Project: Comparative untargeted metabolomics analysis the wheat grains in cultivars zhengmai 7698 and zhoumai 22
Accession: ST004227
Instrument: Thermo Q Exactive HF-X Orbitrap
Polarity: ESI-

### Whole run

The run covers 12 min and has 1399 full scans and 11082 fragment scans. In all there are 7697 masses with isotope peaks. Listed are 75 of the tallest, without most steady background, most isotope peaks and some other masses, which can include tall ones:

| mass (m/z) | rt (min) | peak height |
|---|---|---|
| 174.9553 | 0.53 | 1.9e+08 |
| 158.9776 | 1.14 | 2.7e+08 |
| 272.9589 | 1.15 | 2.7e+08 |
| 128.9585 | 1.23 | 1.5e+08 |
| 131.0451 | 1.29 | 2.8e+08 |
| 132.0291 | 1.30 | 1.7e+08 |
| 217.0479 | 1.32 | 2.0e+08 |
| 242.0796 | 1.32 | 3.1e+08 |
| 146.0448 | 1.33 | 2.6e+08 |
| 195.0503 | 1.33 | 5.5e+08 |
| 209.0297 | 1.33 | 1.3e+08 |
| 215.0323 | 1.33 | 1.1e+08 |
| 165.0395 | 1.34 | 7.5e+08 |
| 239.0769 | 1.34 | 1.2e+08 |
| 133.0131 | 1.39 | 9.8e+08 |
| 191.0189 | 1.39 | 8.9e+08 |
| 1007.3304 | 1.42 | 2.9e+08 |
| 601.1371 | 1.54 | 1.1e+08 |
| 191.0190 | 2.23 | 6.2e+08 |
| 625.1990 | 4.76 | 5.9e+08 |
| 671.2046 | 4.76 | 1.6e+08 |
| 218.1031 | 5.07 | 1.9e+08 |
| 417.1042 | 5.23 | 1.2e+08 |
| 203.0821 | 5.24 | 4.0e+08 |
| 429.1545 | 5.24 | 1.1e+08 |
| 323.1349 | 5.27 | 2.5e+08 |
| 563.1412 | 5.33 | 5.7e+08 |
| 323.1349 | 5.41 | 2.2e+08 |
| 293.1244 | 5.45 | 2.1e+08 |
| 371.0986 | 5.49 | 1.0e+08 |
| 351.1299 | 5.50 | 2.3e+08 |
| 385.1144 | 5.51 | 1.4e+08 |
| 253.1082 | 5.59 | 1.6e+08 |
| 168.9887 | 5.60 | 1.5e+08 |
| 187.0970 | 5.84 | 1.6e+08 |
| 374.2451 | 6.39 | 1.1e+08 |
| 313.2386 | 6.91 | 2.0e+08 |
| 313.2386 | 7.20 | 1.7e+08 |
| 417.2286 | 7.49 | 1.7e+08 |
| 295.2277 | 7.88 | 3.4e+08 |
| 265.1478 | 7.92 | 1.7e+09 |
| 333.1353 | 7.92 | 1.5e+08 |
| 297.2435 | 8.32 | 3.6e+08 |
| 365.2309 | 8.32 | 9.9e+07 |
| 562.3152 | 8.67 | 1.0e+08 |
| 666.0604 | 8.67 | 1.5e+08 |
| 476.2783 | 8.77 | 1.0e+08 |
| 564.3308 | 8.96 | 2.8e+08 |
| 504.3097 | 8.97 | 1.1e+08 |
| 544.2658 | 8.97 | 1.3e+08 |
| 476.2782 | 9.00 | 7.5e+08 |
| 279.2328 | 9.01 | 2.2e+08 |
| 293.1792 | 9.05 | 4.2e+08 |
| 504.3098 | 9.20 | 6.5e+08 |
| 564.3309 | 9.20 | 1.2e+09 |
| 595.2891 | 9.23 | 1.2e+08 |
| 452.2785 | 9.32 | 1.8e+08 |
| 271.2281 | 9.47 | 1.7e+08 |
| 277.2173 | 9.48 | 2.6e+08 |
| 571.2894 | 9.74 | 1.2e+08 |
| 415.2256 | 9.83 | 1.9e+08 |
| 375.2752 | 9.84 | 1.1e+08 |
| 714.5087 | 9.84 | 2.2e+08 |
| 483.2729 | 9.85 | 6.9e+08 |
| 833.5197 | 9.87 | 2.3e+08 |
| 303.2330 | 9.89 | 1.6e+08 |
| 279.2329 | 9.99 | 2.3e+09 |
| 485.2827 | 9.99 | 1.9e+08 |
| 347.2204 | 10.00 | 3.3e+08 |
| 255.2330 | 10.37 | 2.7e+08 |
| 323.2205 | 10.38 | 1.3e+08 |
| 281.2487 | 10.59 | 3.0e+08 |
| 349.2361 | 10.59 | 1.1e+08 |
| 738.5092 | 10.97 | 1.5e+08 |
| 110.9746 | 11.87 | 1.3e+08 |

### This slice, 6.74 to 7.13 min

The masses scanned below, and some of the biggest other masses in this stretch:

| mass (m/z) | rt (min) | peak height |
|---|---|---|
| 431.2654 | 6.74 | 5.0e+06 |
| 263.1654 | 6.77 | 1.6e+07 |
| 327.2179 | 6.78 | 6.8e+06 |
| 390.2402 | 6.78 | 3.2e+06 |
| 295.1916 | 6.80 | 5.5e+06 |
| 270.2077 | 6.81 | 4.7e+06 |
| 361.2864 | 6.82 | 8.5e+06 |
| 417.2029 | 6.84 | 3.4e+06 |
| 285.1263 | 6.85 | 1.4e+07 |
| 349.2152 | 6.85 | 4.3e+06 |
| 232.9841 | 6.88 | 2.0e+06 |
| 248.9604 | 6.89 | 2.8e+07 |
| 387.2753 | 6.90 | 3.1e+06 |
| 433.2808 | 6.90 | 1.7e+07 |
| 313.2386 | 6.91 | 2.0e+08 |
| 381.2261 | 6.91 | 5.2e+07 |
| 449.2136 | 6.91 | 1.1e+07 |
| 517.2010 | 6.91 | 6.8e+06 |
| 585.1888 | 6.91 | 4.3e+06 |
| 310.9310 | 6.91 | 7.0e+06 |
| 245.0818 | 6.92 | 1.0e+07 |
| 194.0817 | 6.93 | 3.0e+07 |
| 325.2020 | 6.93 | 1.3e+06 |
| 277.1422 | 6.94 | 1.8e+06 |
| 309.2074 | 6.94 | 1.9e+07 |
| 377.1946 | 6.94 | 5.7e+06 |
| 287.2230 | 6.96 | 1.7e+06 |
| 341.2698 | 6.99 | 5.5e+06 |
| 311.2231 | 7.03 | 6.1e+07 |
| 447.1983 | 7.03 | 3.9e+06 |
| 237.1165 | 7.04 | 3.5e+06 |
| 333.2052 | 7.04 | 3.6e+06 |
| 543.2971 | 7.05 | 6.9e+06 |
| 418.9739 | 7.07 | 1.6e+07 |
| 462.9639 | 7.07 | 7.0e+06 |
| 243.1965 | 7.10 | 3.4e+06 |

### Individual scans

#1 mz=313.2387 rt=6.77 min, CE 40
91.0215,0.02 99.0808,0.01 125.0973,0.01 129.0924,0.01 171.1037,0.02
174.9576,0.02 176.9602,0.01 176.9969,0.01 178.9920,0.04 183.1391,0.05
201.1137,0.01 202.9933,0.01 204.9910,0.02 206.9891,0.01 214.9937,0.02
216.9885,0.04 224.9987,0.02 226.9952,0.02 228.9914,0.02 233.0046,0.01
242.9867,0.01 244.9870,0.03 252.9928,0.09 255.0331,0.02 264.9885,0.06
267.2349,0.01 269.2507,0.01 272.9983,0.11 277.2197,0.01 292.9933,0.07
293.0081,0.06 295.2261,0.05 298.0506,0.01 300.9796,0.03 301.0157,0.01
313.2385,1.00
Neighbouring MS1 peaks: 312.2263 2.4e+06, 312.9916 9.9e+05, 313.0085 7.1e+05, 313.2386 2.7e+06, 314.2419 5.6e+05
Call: Mass differences fit H2O to 295.2261. No formula scored well. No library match.

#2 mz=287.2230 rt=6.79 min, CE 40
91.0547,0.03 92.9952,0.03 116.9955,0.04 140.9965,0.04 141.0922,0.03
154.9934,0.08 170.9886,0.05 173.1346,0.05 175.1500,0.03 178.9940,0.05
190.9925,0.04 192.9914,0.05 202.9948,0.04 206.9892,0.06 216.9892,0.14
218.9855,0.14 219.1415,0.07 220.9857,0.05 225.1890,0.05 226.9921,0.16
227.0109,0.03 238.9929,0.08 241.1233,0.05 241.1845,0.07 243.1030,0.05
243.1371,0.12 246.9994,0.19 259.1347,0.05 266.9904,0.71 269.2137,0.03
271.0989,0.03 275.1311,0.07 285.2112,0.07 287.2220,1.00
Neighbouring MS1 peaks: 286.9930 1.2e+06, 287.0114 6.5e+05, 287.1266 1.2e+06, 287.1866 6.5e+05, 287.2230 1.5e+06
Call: Tentative composition C16H31O4-. The spectrum may be mixed.

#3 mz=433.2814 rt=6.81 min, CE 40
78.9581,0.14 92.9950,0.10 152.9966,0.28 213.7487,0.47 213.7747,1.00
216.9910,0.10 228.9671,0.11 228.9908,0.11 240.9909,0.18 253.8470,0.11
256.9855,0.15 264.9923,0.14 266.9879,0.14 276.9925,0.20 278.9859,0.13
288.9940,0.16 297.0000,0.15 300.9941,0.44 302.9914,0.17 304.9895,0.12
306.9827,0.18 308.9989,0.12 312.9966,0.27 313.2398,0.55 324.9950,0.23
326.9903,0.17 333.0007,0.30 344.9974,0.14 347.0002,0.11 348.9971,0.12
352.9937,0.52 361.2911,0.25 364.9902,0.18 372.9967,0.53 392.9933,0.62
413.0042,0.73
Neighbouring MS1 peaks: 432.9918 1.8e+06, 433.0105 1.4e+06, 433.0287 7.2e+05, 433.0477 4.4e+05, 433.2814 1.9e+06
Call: Tentative composition C22H41O8-. This ion alone may not settle the call. Some main peaks are unassigned, so the spectrum may be mixed. The spectrum may be mixed.

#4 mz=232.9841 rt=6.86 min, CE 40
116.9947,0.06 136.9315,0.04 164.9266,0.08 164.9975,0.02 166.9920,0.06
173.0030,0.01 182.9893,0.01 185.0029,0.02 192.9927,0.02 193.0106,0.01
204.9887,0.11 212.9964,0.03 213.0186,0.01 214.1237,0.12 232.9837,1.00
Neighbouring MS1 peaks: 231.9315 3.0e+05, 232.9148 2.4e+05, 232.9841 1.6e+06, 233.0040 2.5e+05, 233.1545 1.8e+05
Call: Mass differences fit CO to 204.9887. Tentative composition C7F7O-.

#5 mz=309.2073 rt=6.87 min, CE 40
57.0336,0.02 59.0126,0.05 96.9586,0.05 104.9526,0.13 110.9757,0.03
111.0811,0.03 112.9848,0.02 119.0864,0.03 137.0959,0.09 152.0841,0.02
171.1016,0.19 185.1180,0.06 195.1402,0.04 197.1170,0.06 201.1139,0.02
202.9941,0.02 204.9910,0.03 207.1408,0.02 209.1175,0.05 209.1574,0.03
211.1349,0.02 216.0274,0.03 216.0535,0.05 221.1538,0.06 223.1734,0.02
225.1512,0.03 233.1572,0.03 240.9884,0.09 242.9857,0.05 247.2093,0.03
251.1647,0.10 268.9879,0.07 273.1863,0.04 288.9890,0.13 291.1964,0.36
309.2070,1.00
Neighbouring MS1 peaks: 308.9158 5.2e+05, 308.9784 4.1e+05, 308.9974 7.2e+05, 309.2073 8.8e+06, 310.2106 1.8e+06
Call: Ion C18H29O4-, likely [M-H]- of C18H30O4; structure open.

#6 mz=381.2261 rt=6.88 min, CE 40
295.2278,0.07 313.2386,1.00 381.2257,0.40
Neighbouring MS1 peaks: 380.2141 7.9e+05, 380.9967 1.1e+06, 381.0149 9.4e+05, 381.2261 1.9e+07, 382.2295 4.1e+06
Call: Composition C19H34NaO6-; not identified further. This ion alone may not settle the call.

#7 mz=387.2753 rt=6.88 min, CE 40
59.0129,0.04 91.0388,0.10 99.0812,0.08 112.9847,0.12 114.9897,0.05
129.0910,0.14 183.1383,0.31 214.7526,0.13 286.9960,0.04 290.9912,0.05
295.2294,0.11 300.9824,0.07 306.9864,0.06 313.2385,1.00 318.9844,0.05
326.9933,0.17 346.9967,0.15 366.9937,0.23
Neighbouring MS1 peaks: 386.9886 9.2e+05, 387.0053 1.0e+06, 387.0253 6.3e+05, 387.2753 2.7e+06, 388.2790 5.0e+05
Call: Composition C21H39O6-; not identified further. The spectrum may be mixed.

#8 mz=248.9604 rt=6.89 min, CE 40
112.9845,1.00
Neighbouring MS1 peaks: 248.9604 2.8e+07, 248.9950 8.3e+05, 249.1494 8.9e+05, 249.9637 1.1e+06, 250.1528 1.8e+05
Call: Reads as salt cluster ion (C4O4F6Na-).

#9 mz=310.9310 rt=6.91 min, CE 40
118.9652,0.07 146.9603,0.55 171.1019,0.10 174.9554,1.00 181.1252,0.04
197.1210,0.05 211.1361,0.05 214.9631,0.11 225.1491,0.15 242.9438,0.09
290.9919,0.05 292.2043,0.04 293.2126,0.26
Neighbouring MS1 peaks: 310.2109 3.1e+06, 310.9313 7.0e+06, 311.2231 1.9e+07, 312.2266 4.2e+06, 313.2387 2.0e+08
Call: Likely inorganic or metal-containing ion. This scan alone may not settle the call. The spectrum may be mixed.

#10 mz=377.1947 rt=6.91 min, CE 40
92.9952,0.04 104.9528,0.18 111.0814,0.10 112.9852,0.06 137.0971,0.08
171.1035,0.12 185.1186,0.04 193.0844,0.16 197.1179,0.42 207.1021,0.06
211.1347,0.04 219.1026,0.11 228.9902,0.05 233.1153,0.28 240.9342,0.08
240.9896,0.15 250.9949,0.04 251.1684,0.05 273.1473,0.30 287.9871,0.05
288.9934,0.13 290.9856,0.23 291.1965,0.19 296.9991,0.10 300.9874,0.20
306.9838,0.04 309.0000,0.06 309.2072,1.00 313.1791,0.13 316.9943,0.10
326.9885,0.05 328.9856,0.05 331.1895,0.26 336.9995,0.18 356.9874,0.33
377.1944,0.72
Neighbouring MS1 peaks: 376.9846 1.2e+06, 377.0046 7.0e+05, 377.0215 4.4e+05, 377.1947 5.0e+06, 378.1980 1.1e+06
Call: Comes out with scan 5, and together they fit one molecule, C18H30O4, as [M-H]- there and [M-H+HCOONa]- here. So this ion is probably C19H30NaO6-.

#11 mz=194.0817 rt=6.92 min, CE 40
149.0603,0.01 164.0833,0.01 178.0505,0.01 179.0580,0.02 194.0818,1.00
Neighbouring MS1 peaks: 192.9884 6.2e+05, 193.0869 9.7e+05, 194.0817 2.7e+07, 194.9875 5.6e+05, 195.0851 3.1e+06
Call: Ion C10H12NO3-, likely [M-H]- of C10H13NO3; structure open.
Possible structures for C10H13NO3 [M-H]- (probability):
2-tert-butyl-4-nitrophenol, CC(C)(C)c1cc([N+](=O)[O-])ccc1O (15%)
none of these (85%)

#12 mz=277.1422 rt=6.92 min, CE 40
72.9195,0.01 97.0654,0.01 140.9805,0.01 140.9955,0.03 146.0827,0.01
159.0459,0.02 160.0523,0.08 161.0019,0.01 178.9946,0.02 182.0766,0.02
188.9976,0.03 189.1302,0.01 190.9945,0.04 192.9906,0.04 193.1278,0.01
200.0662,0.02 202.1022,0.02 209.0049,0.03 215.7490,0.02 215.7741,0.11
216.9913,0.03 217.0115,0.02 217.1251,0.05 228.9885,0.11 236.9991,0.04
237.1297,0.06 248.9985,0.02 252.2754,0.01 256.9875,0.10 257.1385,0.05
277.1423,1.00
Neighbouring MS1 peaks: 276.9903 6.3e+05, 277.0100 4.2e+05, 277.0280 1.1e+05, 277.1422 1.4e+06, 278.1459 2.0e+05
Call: Tentative composition C16H21O4-.

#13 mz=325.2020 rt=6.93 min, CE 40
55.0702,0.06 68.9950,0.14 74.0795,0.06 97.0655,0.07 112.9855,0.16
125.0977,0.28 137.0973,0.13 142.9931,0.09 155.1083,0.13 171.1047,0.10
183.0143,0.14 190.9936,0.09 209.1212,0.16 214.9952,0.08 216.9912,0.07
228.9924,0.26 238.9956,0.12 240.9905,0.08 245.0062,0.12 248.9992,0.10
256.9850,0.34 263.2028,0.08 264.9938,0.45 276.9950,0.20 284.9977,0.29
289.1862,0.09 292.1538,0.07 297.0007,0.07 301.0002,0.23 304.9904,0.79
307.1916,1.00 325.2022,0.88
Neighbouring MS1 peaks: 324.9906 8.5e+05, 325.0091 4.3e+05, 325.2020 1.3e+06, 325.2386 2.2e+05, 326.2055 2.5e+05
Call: Tentative composition C18H29O5-. This ion alone may not settle the call. The spectrum may be mixed.

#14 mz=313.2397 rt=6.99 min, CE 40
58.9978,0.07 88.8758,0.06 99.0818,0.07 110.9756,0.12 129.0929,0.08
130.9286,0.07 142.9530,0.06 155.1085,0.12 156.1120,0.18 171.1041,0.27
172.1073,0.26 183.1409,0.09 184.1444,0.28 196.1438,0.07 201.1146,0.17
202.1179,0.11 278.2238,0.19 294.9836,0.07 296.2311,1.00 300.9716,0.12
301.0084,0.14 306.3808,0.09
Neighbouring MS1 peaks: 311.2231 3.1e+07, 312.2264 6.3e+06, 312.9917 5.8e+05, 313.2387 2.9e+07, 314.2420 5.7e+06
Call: Composition C18H33O4-; not identified further. This scan alone may not settle the call. Some main peaks are unassigned, so the spectrum may be mixed.

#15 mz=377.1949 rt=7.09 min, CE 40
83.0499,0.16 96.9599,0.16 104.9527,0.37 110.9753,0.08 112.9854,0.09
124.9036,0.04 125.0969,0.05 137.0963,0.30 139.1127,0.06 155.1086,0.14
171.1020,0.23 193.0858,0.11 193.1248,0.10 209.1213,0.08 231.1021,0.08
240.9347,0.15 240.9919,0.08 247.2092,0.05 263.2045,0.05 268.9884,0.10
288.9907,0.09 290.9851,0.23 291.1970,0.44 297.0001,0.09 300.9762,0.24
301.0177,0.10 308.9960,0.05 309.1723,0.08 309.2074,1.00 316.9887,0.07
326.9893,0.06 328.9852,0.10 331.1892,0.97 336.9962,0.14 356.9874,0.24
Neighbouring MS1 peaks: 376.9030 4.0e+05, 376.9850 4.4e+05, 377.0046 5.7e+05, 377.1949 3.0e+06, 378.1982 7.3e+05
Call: This mass peaks at the same time as that of scan 5, and the two masses fit one molecule, C18H30O4, as [M-H]- there and [M-H+HCOONa]- here. The ion is then C19H30NaO6-.

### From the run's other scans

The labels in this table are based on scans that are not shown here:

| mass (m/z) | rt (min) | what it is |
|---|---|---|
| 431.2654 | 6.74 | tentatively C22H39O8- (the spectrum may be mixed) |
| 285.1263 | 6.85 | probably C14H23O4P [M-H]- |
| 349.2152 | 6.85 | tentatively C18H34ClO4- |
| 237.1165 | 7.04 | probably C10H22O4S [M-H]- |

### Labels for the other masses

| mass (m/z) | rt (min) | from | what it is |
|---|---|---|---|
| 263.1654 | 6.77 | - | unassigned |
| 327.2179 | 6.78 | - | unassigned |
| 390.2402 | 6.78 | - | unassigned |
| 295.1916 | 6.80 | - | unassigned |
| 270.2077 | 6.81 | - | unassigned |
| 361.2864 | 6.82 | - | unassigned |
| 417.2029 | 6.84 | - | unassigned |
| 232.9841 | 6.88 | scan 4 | tentatively C7F7O- |
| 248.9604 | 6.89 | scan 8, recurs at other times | probably a salt cluster ion (perhaps background, or a peak's tail) |
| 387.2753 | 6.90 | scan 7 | probably C21H39O6- (the spectrum may be mixed) |
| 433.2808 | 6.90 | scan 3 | tentatively C22H41O8- (the spectrum may be mixed) |
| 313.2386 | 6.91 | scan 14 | probably C18H33O4- (the spectrum may be mixed) |
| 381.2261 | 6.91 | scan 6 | probably C19H34NaO6- |
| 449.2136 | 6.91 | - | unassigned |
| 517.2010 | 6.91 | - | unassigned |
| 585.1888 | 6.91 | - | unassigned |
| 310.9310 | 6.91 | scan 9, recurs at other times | probably an inorganic or metal-containing ion (perhaps background, or a peak's tail) |
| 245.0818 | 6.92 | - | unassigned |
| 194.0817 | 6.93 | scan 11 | probably C10H13NO3 [M-H]- |
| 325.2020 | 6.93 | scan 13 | tentatively C18H29O5- (the spectrum may be mixed) |
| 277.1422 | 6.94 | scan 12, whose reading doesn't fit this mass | unassigned |
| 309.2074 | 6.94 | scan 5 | probably C18H30O4 [M-H]- |
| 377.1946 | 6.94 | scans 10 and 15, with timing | probably [M-H+HCOONa]- of the molecule that gives 309.2074 (C18H30O4) |
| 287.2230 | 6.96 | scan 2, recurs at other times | tentatively C16H31O4- (the spectrum may be mixed) (perhaps background, or a peak's tail) |
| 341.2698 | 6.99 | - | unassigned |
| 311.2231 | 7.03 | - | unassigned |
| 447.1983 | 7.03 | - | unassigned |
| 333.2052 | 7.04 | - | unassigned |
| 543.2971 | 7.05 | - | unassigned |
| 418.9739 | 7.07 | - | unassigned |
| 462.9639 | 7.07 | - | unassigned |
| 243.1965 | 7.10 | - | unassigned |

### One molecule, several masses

- At 6.94 min, 2 masses probably come from one molecule, C18H30O4: 309.2074 [M-H]- and 377.1946 [M-H+HCOONa]-.